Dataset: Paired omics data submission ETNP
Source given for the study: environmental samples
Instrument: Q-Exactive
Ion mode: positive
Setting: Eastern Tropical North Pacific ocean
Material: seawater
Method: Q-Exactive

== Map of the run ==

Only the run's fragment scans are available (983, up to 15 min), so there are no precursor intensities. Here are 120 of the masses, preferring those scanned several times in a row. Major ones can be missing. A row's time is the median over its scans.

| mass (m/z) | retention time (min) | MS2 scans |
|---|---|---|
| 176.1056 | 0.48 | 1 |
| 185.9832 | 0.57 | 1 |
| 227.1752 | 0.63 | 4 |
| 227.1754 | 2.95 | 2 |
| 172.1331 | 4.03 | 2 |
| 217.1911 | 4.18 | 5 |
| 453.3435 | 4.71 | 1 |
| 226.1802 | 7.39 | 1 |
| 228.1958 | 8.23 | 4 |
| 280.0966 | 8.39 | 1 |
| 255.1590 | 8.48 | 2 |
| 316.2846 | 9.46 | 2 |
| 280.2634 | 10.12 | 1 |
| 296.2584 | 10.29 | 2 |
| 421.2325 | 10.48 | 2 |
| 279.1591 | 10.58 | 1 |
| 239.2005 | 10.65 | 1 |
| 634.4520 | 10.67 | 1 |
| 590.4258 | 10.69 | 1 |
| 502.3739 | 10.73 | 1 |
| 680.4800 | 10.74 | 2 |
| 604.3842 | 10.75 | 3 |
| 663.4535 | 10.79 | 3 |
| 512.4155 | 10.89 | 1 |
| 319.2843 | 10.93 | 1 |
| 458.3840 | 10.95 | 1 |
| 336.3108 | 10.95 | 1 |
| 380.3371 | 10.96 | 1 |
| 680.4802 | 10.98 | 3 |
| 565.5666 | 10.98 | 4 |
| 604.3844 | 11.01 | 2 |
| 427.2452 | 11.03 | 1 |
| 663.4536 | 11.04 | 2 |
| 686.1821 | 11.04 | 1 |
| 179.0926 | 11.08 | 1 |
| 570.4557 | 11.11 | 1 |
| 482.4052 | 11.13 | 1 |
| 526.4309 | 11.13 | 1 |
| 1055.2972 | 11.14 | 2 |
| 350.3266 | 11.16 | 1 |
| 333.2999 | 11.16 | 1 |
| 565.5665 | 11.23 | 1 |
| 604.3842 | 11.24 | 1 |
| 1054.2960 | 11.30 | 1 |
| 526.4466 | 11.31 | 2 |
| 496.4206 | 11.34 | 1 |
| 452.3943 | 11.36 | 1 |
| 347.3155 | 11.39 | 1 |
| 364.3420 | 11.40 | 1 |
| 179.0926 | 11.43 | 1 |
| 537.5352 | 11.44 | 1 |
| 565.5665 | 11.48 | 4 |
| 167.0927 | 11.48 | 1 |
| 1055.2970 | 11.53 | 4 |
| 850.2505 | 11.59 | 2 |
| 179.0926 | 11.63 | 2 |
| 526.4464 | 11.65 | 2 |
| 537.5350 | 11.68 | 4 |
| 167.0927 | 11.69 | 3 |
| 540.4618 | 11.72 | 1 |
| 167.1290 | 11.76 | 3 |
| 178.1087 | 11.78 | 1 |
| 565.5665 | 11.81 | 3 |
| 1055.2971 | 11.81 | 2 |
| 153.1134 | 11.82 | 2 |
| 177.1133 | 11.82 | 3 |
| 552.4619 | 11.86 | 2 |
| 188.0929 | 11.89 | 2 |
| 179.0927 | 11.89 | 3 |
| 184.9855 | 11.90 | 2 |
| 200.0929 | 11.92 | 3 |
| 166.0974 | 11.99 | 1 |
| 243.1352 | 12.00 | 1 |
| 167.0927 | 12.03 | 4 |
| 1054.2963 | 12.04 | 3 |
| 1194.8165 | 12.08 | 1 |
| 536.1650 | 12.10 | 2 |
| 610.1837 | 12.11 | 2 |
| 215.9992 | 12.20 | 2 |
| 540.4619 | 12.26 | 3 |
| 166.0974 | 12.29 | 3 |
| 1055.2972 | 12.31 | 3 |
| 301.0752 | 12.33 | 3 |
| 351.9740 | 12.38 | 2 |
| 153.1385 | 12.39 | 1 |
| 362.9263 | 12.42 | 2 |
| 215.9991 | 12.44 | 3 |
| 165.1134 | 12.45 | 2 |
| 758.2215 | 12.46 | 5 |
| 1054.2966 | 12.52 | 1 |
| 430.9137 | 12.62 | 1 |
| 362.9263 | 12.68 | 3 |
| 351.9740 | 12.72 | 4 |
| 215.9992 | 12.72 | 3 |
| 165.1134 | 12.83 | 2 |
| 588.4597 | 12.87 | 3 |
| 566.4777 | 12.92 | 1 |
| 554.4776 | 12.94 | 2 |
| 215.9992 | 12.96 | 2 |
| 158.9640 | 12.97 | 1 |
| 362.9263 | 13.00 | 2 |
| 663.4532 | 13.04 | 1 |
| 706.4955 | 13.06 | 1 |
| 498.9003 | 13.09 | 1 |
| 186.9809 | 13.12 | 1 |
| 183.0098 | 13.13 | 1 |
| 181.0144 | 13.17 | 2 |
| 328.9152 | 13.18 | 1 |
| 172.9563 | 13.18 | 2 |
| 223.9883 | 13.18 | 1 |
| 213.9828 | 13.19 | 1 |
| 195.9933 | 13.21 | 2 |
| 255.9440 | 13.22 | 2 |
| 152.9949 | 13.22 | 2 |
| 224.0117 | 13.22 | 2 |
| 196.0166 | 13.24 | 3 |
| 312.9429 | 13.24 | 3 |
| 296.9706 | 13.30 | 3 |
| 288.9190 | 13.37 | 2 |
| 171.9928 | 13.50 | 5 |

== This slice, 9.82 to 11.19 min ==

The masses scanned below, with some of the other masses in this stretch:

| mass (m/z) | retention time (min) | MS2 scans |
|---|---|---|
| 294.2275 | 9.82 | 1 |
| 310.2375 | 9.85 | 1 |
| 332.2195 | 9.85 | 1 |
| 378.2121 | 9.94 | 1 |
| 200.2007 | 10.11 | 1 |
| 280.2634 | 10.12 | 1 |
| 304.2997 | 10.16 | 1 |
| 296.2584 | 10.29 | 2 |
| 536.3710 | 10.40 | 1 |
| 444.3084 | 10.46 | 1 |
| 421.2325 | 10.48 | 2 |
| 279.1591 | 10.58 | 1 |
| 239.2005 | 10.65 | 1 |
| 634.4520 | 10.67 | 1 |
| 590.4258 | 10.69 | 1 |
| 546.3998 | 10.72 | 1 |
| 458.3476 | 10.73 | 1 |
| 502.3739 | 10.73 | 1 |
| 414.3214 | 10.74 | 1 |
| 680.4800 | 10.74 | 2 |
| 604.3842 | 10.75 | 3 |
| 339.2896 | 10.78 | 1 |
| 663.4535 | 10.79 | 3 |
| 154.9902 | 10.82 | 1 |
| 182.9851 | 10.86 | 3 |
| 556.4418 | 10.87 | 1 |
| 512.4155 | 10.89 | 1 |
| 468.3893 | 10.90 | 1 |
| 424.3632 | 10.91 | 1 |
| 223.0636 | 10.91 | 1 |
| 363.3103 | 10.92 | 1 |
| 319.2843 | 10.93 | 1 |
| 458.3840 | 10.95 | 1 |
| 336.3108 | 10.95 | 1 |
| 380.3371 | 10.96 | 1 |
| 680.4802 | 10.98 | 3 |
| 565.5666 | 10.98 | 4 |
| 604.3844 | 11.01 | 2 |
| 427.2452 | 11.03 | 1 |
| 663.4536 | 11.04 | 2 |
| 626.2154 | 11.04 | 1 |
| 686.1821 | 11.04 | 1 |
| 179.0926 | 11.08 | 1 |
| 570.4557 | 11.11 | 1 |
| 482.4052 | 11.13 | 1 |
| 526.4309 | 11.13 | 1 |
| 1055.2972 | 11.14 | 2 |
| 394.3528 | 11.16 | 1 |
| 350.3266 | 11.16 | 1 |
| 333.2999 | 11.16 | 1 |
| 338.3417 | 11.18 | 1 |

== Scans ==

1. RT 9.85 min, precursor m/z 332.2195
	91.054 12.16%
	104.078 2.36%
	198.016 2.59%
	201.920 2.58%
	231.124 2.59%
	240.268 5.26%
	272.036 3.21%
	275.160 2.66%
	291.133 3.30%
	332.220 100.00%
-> The ion is C18H31NNaO3+. This ion alone may not settle the call.

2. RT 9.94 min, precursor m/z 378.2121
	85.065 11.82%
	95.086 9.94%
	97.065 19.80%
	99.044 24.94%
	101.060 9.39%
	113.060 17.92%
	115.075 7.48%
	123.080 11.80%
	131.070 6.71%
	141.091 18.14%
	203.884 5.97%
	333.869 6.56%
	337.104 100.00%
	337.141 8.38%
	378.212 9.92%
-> Ion formula probably C17H32NO8+. Confidence 0.54.
Possible structures for C17H28O8 [M+NH4]+ (probability): C(OCC(COCC1CO1)(COCC1CO1)COCC1CO1)C1CO1: 0.23; something else: 0.77
Assigned peaks: m/z 378.212 C17H32NO8+ precursor; m/z 141.091 C8H13O2+; m/z 131.070 C6H11O3+; m/z 123.080 C8H11O+; m/z 115.075 C6H11O2+; m/z 113.060 C6H9O2+; m/z 101.060 C5H9O2+; m/z 99.044 C5H7O2+; m/z 97.065 C6H9O+; m/z 95.086 C7H11+; m/z 85.065 C5H9O+

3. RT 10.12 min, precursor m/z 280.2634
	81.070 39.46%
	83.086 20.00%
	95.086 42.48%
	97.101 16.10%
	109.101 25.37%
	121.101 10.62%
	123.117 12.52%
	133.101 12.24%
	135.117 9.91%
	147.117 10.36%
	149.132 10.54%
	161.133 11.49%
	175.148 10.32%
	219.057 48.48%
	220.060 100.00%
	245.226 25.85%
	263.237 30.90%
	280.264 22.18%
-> The ion is C18H34NO+. Confidence 0.90.
Assigned peaks: m/z 280.264 C18H34NO+ precursor; m/z 263.237 C18H31O+; m/z 245.226 C18H29+; m/z 149.132 C11H17+; m/z 147.117 C11H15+; m/z 135.117 C10H15+; m/z 133.101 C10H13+; m/z 123.117 C9H15+; m/z 121.101 C9H13+; m/z 109.101 C8H13+; m/z 97.101 C7H13+; m/z 95.086 C7H11+; m/z 83.086 C6H11+; m/z 81.070 C6H9+

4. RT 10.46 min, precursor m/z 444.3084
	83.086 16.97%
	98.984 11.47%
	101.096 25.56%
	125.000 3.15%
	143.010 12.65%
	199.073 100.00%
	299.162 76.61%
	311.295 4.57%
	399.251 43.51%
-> C20H47NO7P+; most likely C20H43O7P as [M+NH4]+. No structure assigned. Confidence 0.84.
Possible structures for C20H43O7P [M+NH4]+ (probability): CCCCCCOCCOP(=O)(OCCOCCCC)OCCOCCCC (in silico): 0.10; something else: 0.90
Assigned peaks: m/z 399.251 C18H40O7P+; m/z 299.162 C12H28O6P+; m/z 199.073 C6H16O5P+; m/z 143.010 C2H8O5P+; m/z 101.096 C6H13O+; m/z 98.984 H4O4P+; m/z 83.086 C6H11+

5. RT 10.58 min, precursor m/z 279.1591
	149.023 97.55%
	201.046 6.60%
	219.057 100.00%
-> Ion formula probably C16H23O4+. This spectrum alone may not be enough to confirm it.

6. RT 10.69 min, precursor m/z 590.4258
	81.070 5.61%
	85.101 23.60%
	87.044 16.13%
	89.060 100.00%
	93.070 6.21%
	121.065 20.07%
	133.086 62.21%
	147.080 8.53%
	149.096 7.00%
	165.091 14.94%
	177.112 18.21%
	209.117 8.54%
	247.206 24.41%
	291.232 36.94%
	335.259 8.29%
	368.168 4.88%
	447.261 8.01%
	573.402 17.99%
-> [M+NH4]+ of C31H56O9; a weak lead is CCCCCCCCCc1ccc(OCCOCCOCCOCCOCCOCCOCCOCCO)cc1 or something close to it. Confidence 0.52. Class: Phenol ethers.
Possible structures for C31H56O9 [M+NH4]+ (probability): CCCCCCCCCc1ccc(OCCOCCOCCOCCOCCOCCOCCOCCO)cc1: 0.30; CCCCCCC(C)(C)c1ccc(OCCOCCOCCOCCOCCOCCOCCOCCO)cc1: 0.20; something else: 0.50
Assigned peaks: m/z 291.232 C19H31O2+; m/z 247.206 C17H27O+; m/z 209.117 C12H17O3+; m/z 165.091 C10H13O2+; m/z 149.096 C10H13O+; m/z 147.080 C10H11O+; m/z 121.065 C8H9O+; m/z 93.070 C7H9+; m/z 87.044 C4H7O2+; m/z 85.101 C6H13+; m/z 81.070 C6H9+

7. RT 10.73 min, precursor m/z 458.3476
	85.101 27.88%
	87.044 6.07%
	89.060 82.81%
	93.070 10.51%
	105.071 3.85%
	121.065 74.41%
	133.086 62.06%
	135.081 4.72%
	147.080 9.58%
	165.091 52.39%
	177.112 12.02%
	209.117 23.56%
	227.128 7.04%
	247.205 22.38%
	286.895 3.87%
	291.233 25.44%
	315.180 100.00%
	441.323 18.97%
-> C25H48NO6+; most likely C25H44O6 as [M+NH4]+. No structure assigned. Confidence 1.00. Class: Benzene and substituted derivatives.
Possible structures for C25H44O6 [M+NH4]+ (probability): CCCCCCC(C)(C)c1ccc(OCCOCCOCCOCCOCCO)cc1: 0.28; CCCCCCCCCc1ccc(OCCOCCOCCOCCOCCO)cc1: 0.14; something else: 0.58
Assigned peaks: m/z 315.180 C16H27O6+; m/z 247.205 C17H27O+; m/z 227.128 C12H19O4+; m/z 209.117 C12H17O3+; m/z 165.091 C10H13O2+; m/z 147.080 C10H11O+; m/z 135.081 C9H11O+; m/z 121.065 C8H9O+; m/z 93.070 C7H9+; m/z 87.044 C4H7O2+; m/z 85.101 C6H13+

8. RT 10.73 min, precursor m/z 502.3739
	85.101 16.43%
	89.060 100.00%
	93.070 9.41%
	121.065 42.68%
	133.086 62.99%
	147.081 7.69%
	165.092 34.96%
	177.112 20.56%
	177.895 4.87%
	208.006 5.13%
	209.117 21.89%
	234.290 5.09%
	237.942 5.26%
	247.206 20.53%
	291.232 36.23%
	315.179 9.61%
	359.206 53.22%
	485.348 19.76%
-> C27H52NO7+; most likely C27H48O7 as [M+NH4]+. No structure assigned. Confidence 0.99. Class: Benzene and substituted derivatives.
Possible structures for C27H48O7 [M+NH4]+ (probability): CCCCCCC(C)(C)c1ccc(OCCOCCOCCOCCOCCOCCO)cc1: 0.21; CCCCCCCCCc1ccc(OCCOCCOCCOCCOCCOCCO)cc1: 0.14; something else: 0.65
Assigned peaks: m/z 485.348 C27H49O7+; m/z 359.206 C18H31O7+; m/z 247.206 C17H27O+; m/z 209.117 C12H17O3+; m/z 165.092 C10H13O2+; m/z 147.081 C10H11O+; m/z 121.065 C8H9O+; m/z 93.070 C7H9+; m/z 85.101 C6H13+

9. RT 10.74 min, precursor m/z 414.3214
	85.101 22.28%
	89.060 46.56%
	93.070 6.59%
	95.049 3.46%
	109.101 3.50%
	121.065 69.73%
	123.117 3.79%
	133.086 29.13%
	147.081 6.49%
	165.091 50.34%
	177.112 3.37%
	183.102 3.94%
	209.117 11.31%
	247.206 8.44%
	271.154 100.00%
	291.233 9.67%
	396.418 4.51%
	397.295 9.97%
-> C23H44NO5+; most likely C23H40O5 as [M+NH4]+. No structure assigned. Confidence 1.00.
Assigned peaks: m/z 397.295 C23H41O5+; m/z 271.154 C14H23O5+; m/z 209.117 C12H17O3+; m/z 165.091 C10H13O2+; m/z 147.081 C10H11O+; m/z 121.065 C8H9O+; m/z 93.070 C7H9+; m/z 85.101 C6H13+

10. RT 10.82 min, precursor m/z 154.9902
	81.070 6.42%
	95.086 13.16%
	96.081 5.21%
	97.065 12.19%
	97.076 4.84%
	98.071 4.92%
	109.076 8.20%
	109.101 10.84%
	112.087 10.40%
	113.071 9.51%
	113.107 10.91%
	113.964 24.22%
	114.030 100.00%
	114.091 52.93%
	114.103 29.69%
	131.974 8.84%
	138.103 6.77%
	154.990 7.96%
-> Not annotated.

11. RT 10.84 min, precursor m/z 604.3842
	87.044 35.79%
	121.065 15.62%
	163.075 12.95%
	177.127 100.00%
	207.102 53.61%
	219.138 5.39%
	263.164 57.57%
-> [M+NH4]+ of C34H50O8, probably Cc1cc(CCC(=O)OCCOCCOCCOC(=O)CCc2cc(C)c(O)c(C(C)(C)C)c2)cc(C(C)(C)C)c1O. Confidence 0.84. Class: Benzene and substituted derivatives.
Possible structures for C34H50O8 [M+NH4]+ (probability): Cc1cc(CCC(=O)OCCOCCOCCOC(=O)CCc2cc(C)c(O)c(C(C)(C)C)c2)cc(C(C)(C)C)c1O: 0.84; something else: 0.16
Assigned peaks: m/z 263.164 C16H23O3+ (piece *CCOC(=O)CCc1cc(C)c(O)c(C(C)(C)C)c1); m/z 219.138 C14H19O2+ (piece *C(=O)CCc1cc(C)c(O)c(C(C)(C)C)c1); m/z 207.102 C12H15O3+; m/z 177.127 C12H17O+ (piece *Cc1cc(C)c(O)c(C(C)(C)C)c1); m/z 163.075 C10H11O2+; m/z 121.065 C8H9O+; m/z 87.044 C4H7O2+

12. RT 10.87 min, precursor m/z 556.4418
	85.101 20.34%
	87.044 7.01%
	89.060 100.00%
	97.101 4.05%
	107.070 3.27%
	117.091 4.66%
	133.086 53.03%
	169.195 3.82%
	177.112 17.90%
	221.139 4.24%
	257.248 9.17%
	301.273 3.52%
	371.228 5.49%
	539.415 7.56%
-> [M+NH4]+ of C28H58O9; a weak lead is Octaethylene glycol monododecyl ether, CCCCCCCCCCCCOCCOCCOCCOCCOCCOCCOCCOCCO or something close to it. Confidence 0.58. Class: Organooxygen compounds.
Assigned peaks: m/z 539.415 C28H59O9+; m/z 371.228 C16H35O9+; m/z 257.248 C16H33O2+; m/z 221.139 C10H21O5+; m/z 177.112 C8H17O4+; m/z 133.086 C6H13O3+; m/z 117.091 C6H13O2+; m/z 97.101 C7H13+; m/z 89.060 C4H9O2+; m/z 87.044 C4H7O2+; m/z 85.101 C6H13+

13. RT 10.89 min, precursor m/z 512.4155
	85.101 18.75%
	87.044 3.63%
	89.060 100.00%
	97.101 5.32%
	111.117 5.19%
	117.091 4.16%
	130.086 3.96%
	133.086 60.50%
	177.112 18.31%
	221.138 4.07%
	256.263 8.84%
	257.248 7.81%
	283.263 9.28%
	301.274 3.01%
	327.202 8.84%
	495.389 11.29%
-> [M+NH4]+ of C26H54O8; a weak lead is Dodecylheptaglycol, CCCCCCCCCCCCOCCOCCOCCOCCOCCOCCOCCO or something close to it. Confidence 0.70. Class: Organooxygen compounds.
Assigned peaks: m/z 495.389 C26H55O8+; m/z 327.202 C14H31O8+; m/z 257.248 C16H33O2+; m/z 256.263 C16H34NO+; m/z 221.138 C10H21O5+; m/z 177.112 C8H17O4+; m/z 133.086 C6H13O3+; m/z 117.091 C6H13O2+; m/z 111.117 C8H15+; m/z 97.101 C7H13+; m/z 89.060 C4H9O2+; m/z 85.101 C6H13+

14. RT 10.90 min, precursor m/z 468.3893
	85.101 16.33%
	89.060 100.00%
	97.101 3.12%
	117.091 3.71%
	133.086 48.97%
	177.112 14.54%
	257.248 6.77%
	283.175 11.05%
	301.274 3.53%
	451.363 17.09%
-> C24H54NO7+; most likely C24H50O7 as [M+NH4]+. No structure assigned. Confidence 0.82. Class: Organooxygen compounds.
Possible structures for C24H50O7 [M+NH4]+ (probability): Hexaethylene glycol monododecyl ether, CCCCCCCCCCCCOCCOCCOCCOCCOCCOCCO: 0.38; CCCCCCCCCCC(C)OCCOCCOCCOCCOCCOCCO (in silico): 0.05; something else: 0.57
Assigned peaks: m/z 451.363 C24H51O7+; m/z 283.175 C12H27O7+; m/z 257.248 C16H33O2+; m/z 85.101 C6H13+

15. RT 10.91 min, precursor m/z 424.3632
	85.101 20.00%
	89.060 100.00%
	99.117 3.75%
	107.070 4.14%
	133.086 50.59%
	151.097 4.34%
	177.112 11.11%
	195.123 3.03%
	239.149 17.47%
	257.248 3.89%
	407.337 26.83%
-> Likely Laureth-5, CCCCCCCCCCCCOCCOCCOCCOCCOCCO or a close isomer (C22H46O6, [M+NH4]+). Confidence 0.82. Class: Organooxygen compounds.
Assigned peaks: m/z 407.337 C22H47O6+; m/z 239.149 C10H23O6+; m/z 151.097 C6H15O4+; m/z 107.070 C4H11O3+; m/z 85.101 C6H13+

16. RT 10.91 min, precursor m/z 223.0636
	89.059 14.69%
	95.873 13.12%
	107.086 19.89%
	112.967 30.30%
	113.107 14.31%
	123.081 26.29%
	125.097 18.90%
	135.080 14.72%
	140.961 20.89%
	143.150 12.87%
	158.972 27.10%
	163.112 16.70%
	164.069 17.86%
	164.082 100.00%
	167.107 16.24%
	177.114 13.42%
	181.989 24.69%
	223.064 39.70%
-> No confident match or formula.

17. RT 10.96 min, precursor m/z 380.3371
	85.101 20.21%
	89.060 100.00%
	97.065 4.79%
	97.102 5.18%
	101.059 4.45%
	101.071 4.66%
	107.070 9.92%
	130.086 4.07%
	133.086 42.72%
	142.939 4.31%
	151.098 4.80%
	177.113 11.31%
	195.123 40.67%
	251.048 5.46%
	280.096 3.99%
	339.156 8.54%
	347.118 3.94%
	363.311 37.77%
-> Likely 3,6,9,12-Tetraoxatetracosan-1-ol, CCCCCCCCCCCCOCCOCCOCCOCCO or a close isomer (C20H42O5, [M+NH4]+). Confidence 0.81. Class: Organooxygen compounds.
Assigned peaks: m/z 363.311 C20H43O5+; m/z 195.123 C8H19O5+; m/z 107.070 C4H11O3+; m/z 101.059 C5H9O2+; m/z 97.102 C7H13+; m/z 97.065 C6H9O+; m/z 85.101 C6H13+

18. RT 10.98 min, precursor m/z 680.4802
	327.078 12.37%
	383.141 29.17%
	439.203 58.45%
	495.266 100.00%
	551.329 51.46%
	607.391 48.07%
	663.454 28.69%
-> [M+NH4]+ of C42H63O4P, probably Tris(2,4-di-tert-butylphenyl)phosphate, CC(C)(C)c1ccc(OP(=O)(Oc2ccc(C(C)(C)C)cc2C(C)(C)C)Oc2ccc(C(C)(C)C)cc2C(C)(C)C)c(C(C)(C)C)c1. Confidence 0.70. Class: Organic phosphoric acids and derivatives.
Possible structures for C42H63O4P [M+NH4]+ (probability): Tris(2,4-di-tert-butylphenyl)phosphate, CC(C)(C)c1ccc(OP(=O)(Oc2ccc(C(C)(C)C)cc2C(C)(C)C)Oc2ccc(C(C)(C)C)cc2C(C)(C)C)c(C(C)(C)C)c1: 0.70; something else: 0.30
Assigned peaks: m/z 663.454 C42H64O4P+; m/z 607.391 C38H56O4P+; m/z 551.329 C34H48O4P+; m/z 495.266 C30H40O4P+; m/z 439.203 C26H32O4P+; m/z 383.141 C22H24O4P+; m/z 327.078 C18H16O4P+

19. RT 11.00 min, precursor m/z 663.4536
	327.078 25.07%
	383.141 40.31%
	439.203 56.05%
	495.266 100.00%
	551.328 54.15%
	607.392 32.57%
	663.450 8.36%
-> Comes out with scan 18, and the two masses fit one molecule, C42H63O4P, as [M+NH4]+ there and [M+H]+ here. C42H63O4P, seen as [M+H]+. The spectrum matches Tris(2,4-di-tert-butylphenyl)phosphate, CC(C)(C)c1ccc(OP(=O)(Oc2ccc(C(C)(C)C)cc2C(C)(C)C)Oc2ccc(C(C)(C)C)cc2C(C)(C)C)c(C(C)(C)C)c1 (MSI level 2). Belongs to Organic acids and derivatives / Organic phosphoric acids and derivatives.
Assigned peaks: m/z 663.450 C42H64O4P+ precursor; m/z 607.392 C38H56O4P+; m/z 551.328 C34H48O4P+; m/z 495.266 C30H40O4P+; m/z 439.203 C26H32O4P+; m/z 383.141 C22H24O4P+

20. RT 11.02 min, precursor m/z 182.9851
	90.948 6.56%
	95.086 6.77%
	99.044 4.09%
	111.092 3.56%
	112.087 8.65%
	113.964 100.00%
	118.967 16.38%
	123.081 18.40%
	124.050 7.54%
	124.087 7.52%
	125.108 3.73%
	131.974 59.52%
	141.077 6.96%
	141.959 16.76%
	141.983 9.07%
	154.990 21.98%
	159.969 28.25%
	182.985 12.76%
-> Neutral losses: CO to 154.990.

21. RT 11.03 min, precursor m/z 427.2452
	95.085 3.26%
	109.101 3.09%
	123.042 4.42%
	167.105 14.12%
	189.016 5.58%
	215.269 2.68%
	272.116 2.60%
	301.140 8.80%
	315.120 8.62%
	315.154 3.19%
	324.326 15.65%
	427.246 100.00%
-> C24H36NaO5+; most likely C24H36O5 as [M+Na]+. No structure assigned. Confidence 0.93. Class: Benzene and substituted derivatives.
Assigned peaks: m/z 427.246 C24H36NaO5+ precursor; m/z 315.120 C16H20NaO5+; m/z 301.140 C16H22NaO4+; m/z 189.016 C8H6NaO4+; m/z 167.105 C8H16NaO2+; m/z 123.042 C5H8NaO2+; m/z 109.101 C8H13+; m/z 95.085 C7H11+

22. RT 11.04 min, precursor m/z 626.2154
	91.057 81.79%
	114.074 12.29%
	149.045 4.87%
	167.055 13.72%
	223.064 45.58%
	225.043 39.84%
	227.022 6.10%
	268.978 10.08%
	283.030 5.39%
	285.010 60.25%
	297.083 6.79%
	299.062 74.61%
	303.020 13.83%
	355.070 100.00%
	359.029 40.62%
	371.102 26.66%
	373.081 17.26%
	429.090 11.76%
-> Reads as siloxane background ion. Confidence 0.95.

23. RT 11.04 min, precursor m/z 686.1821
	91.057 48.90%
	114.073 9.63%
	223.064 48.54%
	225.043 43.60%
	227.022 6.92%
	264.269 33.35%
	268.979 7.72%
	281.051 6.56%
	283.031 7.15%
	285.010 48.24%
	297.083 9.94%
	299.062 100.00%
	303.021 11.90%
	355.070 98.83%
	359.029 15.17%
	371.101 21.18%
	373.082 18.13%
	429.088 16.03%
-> Reads as siloxane background ion. Confidence 0.95.

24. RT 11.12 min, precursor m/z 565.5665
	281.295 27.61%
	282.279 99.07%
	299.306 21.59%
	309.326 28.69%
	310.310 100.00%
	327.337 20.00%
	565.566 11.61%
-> Likely N-[2-(hexadecanoylamino)ethyl]octadecanamide, CCCCCCCCCCCCCCCCCC(=O)NCCNC(=O)CCCCCCCCCCCCCCC or a close isomer (C36H72N2O2, [M+H]+). Confidence 0.73. Class: Fatty Acyls.
Assigned peaks: m/z 565.566 C36H73N2O2+ precursor; m/z 327.337 C20H43N2O+; m/z 310.310 C20H40NO+; m/z 309.326 C20H41N2+; m/z 299.306 C18H39N2O+; m/z 282.279 C18H36NO+; m/z 281.295 C18H37N2+

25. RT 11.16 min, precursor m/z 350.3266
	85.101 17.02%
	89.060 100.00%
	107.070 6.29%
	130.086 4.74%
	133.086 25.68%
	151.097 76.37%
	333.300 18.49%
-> [M+NH4]+ of C19H40O4; a weak lead is 2-[2-(2-tridecoxyethoxy)ethoxy]ethanol, CCCCCCCCCCCCCOCCOCCOCCO or something close to it. Confidence 0.56. Class: Organooxygen compounds.
Assigned peaks: m/z 333.300 C19H41O4+; m/z 151.097 C6H15O4+; m/z 107.070 C4H11O3+; m/z 85.101 C6H13+

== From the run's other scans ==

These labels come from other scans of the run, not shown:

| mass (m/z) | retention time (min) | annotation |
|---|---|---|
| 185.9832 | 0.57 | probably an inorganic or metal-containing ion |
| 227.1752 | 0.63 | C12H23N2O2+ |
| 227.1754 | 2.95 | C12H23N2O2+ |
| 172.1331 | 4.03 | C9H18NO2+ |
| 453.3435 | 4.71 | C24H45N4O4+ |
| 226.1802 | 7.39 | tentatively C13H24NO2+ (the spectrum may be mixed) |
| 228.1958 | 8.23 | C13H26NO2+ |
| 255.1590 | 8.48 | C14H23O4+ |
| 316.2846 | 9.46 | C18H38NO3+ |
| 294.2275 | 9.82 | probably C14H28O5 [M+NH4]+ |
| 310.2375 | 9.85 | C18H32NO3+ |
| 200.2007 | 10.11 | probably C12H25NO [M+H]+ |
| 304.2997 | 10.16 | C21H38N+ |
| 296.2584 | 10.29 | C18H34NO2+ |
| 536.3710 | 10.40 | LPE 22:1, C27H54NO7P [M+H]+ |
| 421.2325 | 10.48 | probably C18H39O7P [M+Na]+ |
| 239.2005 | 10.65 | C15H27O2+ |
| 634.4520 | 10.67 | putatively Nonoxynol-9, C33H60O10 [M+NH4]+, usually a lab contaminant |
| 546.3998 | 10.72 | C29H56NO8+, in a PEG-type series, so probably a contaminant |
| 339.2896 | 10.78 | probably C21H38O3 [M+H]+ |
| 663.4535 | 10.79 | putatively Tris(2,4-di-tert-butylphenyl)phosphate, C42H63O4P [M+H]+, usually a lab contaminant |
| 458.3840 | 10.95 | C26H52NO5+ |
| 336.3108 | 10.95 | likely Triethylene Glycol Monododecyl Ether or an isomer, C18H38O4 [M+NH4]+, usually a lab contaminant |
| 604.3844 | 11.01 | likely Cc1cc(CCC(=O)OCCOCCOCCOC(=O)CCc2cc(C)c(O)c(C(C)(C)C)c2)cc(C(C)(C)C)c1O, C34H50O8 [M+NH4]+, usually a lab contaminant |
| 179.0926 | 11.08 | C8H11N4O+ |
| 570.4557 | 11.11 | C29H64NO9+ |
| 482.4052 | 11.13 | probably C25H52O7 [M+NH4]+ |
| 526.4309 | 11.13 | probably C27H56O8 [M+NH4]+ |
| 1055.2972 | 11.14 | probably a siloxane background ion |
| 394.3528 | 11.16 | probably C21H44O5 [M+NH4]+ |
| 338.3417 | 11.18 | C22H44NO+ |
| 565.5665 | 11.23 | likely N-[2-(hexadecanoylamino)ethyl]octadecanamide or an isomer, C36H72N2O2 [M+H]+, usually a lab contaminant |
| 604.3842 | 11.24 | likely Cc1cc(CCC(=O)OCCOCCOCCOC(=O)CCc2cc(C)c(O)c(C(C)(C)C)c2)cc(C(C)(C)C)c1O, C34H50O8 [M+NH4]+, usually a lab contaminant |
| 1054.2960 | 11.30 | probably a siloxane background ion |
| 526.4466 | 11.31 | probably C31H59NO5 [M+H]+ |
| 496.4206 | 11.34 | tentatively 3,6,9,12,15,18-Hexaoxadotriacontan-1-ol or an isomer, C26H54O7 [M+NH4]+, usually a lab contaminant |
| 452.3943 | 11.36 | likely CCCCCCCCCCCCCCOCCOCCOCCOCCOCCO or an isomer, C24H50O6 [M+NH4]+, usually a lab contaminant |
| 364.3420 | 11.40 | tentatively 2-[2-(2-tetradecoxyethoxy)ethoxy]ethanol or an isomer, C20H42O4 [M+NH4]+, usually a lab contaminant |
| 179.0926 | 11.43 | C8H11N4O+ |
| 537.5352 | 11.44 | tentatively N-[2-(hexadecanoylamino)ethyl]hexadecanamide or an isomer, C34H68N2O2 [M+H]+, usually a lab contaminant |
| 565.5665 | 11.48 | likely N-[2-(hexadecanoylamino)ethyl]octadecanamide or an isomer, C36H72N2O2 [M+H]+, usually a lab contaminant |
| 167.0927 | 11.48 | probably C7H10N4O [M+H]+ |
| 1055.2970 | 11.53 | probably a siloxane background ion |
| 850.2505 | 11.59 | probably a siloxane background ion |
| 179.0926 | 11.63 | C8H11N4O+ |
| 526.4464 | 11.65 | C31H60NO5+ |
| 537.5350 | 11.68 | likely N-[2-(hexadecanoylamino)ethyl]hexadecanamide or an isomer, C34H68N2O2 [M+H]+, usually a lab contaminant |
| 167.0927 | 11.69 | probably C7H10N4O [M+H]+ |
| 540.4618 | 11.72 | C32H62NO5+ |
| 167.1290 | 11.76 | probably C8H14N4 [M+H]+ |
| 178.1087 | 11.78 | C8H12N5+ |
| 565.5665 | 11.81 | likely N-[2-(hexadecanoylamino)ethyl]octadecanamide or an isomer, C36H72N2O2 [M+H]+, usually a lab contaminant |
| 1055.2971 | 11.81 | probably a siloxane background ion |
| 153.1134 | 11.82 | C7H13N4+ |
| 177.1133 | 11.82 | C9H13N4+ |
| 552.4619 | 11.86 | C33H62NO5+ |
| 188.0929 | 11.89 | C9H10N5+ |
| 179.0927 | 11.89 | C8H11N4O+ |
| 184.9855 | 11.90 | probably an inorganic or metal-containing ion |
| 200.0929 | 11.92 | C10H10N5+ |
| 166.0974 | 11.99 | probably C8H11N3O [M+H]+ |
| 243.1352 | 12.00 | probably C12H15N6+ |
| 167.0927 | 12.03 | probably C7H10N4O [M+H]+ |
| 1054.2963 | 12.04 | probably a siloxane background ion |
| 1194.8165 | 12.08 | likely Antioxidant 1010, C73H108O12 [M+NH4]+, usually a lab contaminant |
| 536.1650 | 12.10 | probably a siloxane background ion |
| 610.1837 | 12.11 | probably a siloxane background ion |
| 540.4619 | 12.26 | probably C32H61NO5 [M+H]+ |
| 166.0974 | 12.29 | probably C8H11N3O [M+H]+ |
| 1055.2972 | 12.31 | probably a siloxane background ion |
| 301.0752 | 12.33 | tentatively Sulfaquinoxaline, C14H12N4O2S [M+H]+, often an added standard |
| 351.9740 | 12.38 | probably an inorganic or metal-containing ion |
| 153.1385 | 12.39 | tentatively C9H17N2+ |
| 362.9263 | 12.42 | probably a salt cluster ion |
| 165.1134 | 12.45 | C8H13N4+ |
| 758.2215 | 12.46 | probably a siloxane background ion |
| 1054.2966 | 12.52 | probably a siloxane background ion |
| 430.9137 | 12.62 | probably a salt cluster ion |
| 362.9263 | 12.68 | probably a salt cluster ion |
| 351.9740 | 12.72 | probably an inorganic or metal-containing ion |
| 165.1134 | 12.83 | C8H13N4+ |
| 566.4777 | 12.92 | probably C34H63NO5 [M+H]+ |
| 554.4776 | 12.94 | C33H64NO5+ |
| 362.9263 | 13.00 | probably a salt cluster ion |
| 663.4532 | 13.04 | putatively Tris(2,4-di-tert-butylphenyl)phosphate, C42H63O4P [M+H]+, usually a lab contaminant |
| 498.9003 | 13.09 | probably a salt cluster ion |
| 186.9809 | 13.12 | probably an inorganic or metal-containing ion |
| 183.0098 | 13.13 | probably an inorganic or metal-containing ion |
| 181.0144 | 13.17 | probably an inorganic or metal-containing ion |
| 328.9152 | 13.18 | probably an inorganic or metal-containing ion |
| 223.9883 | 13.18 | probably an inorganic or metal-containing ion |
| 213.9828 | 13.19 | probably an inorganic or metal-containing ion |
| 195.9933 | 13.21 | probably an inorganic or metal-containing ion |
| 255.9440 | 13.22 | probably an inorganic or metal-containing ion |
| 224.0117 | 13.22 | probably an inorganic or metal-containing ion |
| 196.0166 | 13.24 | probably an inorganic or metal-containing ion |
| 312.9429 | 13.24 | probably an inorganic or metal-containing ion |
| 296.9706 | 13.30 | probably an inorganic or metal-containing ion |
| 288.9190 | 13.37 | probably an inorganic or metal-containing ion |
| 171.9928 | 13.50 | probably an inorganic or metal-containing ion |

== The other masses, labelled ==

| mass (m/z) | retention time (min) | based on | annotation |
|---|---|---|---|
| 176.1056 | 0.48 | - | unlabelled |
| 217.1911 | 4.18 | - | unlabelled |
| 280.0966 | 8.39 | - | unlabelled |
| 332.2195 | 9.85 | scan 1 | probably C18H31NNaO3+ |
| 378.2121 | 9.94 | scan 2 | tentatively C17H32NO8+ |
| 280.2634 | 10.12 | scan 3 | C18H34NO+ |
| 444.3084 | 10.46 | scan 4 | probably C20H43O7P [M+NH4]+ |
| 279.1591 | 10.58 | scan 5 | tentatively C16H23O4+ |
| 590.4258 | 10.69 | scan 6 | tentatively CCCCCCCCCc1ccc(OCCOCCOCCOCCOCCOCCOCCOCCO)cc1 or an isomer, C31H56O9 [M+NH4]+, usually a lab contaminant |
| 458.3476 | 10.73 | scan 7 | probably C25H44O6 [M+NH4]+, in a PEG-type series, so probably a contaminant |
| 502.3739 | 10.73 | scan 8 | probably C27H48O7 [M+NH4]+, in a PEG-type series, so probably a contaminant |
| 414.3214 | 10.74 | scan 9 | probably C23H40O5 [M+NH4]+, in a PEG-type series, so probably a contaminant |
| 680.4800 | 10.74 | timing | probably [M+NH4]+ of the molecule that gives 663.4535 (putatively Tris(2,4-di-tert-butylphenyl)phosphate), usually a lab contaminant |
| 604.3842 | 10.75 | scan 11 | likely Cc1cc(CCC(=O)OCCOCCOCCOC(=O)CCc2cc(C)c(O)c(C(C)(C)C)c2)cc(C(C)(C)C)c1O, C34H50O8 [M+NH4]+, usually a lab contaminant |
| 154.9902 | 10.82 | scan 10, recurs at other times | unlabelled (perhaps background, or a peak's tail) |
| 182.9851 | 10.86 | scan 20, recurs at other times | unlabelled (perhaps background, or a peak's tail) |
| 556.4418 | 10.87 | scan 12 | tentatively Octaethylene glycol monododecyl ether or an isomer, C28H58O9 [M+NH4]+, usually a lab contaminant |
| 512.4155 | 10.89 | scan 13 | tentatively Dodecylheptaglycol or an isomer, C26H54O8 [M+NH4]+, usually a lab contaminant |
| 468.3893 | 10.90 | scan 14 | probably C24H50O7 [M+NH4]+, in a PEG-type series, so probably a contaminant |
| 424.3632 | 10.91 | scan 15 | likely Laureth-5 or an isomer, C22H46O6 [M+NH4]+, usually a lab contaminant |
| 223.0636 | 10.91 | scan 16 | unlabelled |
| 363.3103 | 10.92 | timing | probably [M+H]+ of the molecule that gives 380.3371 (likely 3,6,9,12-Tetraoxatetracosan-1-ol or an isomer), usually a lab contaminant |
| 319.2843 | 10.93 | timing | probably [M+H]+ of the molecule that gives 336.3108 (likely Triethylene Glycol Monododecyl Ether or an isomer), usually a lab contaminant |
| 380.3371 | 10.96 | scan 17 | likely 3,6,9,12-Tetraoxatetracosan-1-ol or an isomer, C20H42O5 [M+NH4]+, usually a lab contaminant |
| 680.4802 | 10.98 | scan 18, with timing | probably [M+NH4]+ of the molecule that gives 663.4536 (putatively Tris(2,4-di-tert-butylphenyl)phosphate), usually a lab contaminant |
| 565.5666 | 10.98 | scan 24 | likely N-[2-(hexadecanoylamino)ethyl]octadecanamide or an isomer, C36H72N2O2 [M+H]+, usually a lab contaminant |
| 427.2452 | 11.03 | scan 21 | probably C24H36O5 [M+Na]+ |
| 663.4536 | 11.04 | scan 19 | putatively Tris(2,4-di-tert-butylphenyl)phosphate, C42H63O4P [M+H]+, usually a lab contaminant |
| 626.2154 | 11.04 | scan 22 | probably a siloxane background ion |
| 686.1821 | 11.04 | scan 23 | probably a siloxane background ion |
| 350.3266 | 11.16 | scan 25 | tentatively 2-[2-(2-tridecoxyethoxy)ethoxy]ethanol or an isomer, C19H40O4 [M+NH4]+, usually a lab contaminant |
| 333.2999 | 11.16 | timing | probably [M+H]+ of the molecule that gives 350.3266 (tentatively 2-[2-(2-tridecoxyethoxy)ethoxy]ethanol or an isomer), usually a lab contaminant |
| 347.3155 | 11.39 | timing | probably [M+H]+ of the molecule that gives 364.3420 (tentatively 2-[2-(2-tetradecoxyethoxy)ethoxy]ethanol or an isomer), usually a lab contaminant |
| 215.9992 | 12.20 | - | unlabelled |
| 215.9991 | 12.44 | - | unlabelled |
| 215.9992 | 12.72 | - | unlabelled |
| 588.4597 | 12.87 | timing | probably [M+Na]+ of the molecule that gives 566.4777 (C34H63NO5) |
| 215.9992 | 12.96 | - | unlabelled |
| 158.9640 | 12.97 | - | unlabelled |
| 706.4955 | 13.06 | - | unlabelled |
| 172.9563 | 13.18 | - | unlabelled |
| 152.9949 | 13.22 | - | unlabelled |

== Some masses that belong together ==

- At 10.79 min, 2 masses probably come from one molecule, putatively Tris(2,4-di-tert-butylphenyl)phosphate (C42H63O4P), usually a lab contaminant: 663.4535 [M+H]+ and 680.4800 [M+NH4]+.
- At 10.95 min, 2 masses probably come from one molecule, likely Triethylene Glycol Monododecyl Ether or an isomer (C18H38O4), usually a lab contaminant: 336.3108 [M+NH4]+ and 319.2843 [M+H]+.
- At 10.96 min, 2 masses probably come from one molecule, likely 3,6,9,12-Tetraoxatetracosan-1-ol or an isomer (C20H42O5), usually a lab contaminant: 380.3371 [M+NH4]+ and 363.3103 [M+H]+.
- At 11.04 min, 2 masses probably come from one molecule, putatively Tris(2,4-di-tert-butylphenyl)phosphate (C42H63O4P), usually a lab contaminant: 663.4536 [M+H]+ and 680.4802 [M+NH4]+.
- At 11.16 min, 2 masses probably come from one molecule, tentatively 2-[2-(2-tridecoxyethoxy)ethoxy]ethanol or an isomer (C19H40O4), usually a lab contaminant: 350.3266 [M+NH4]+ and 333.2999 [M+H]+.
- At 11.40 min, 2 masses probably come from one molecule, tentatively 2-[2-(2-tetradecoxyethoxy)ethoxy]ethanol or an isomer (C20H42O4), usually a lab contaminant: 364.3420 [M+NH4]+ and 347.3155 [M+H]+.
- At 12.92 min, 2 masses probably come from one molecule, C34H63NO5: 566.4777 [M+H]+ and 588.4597 [M+Na]+.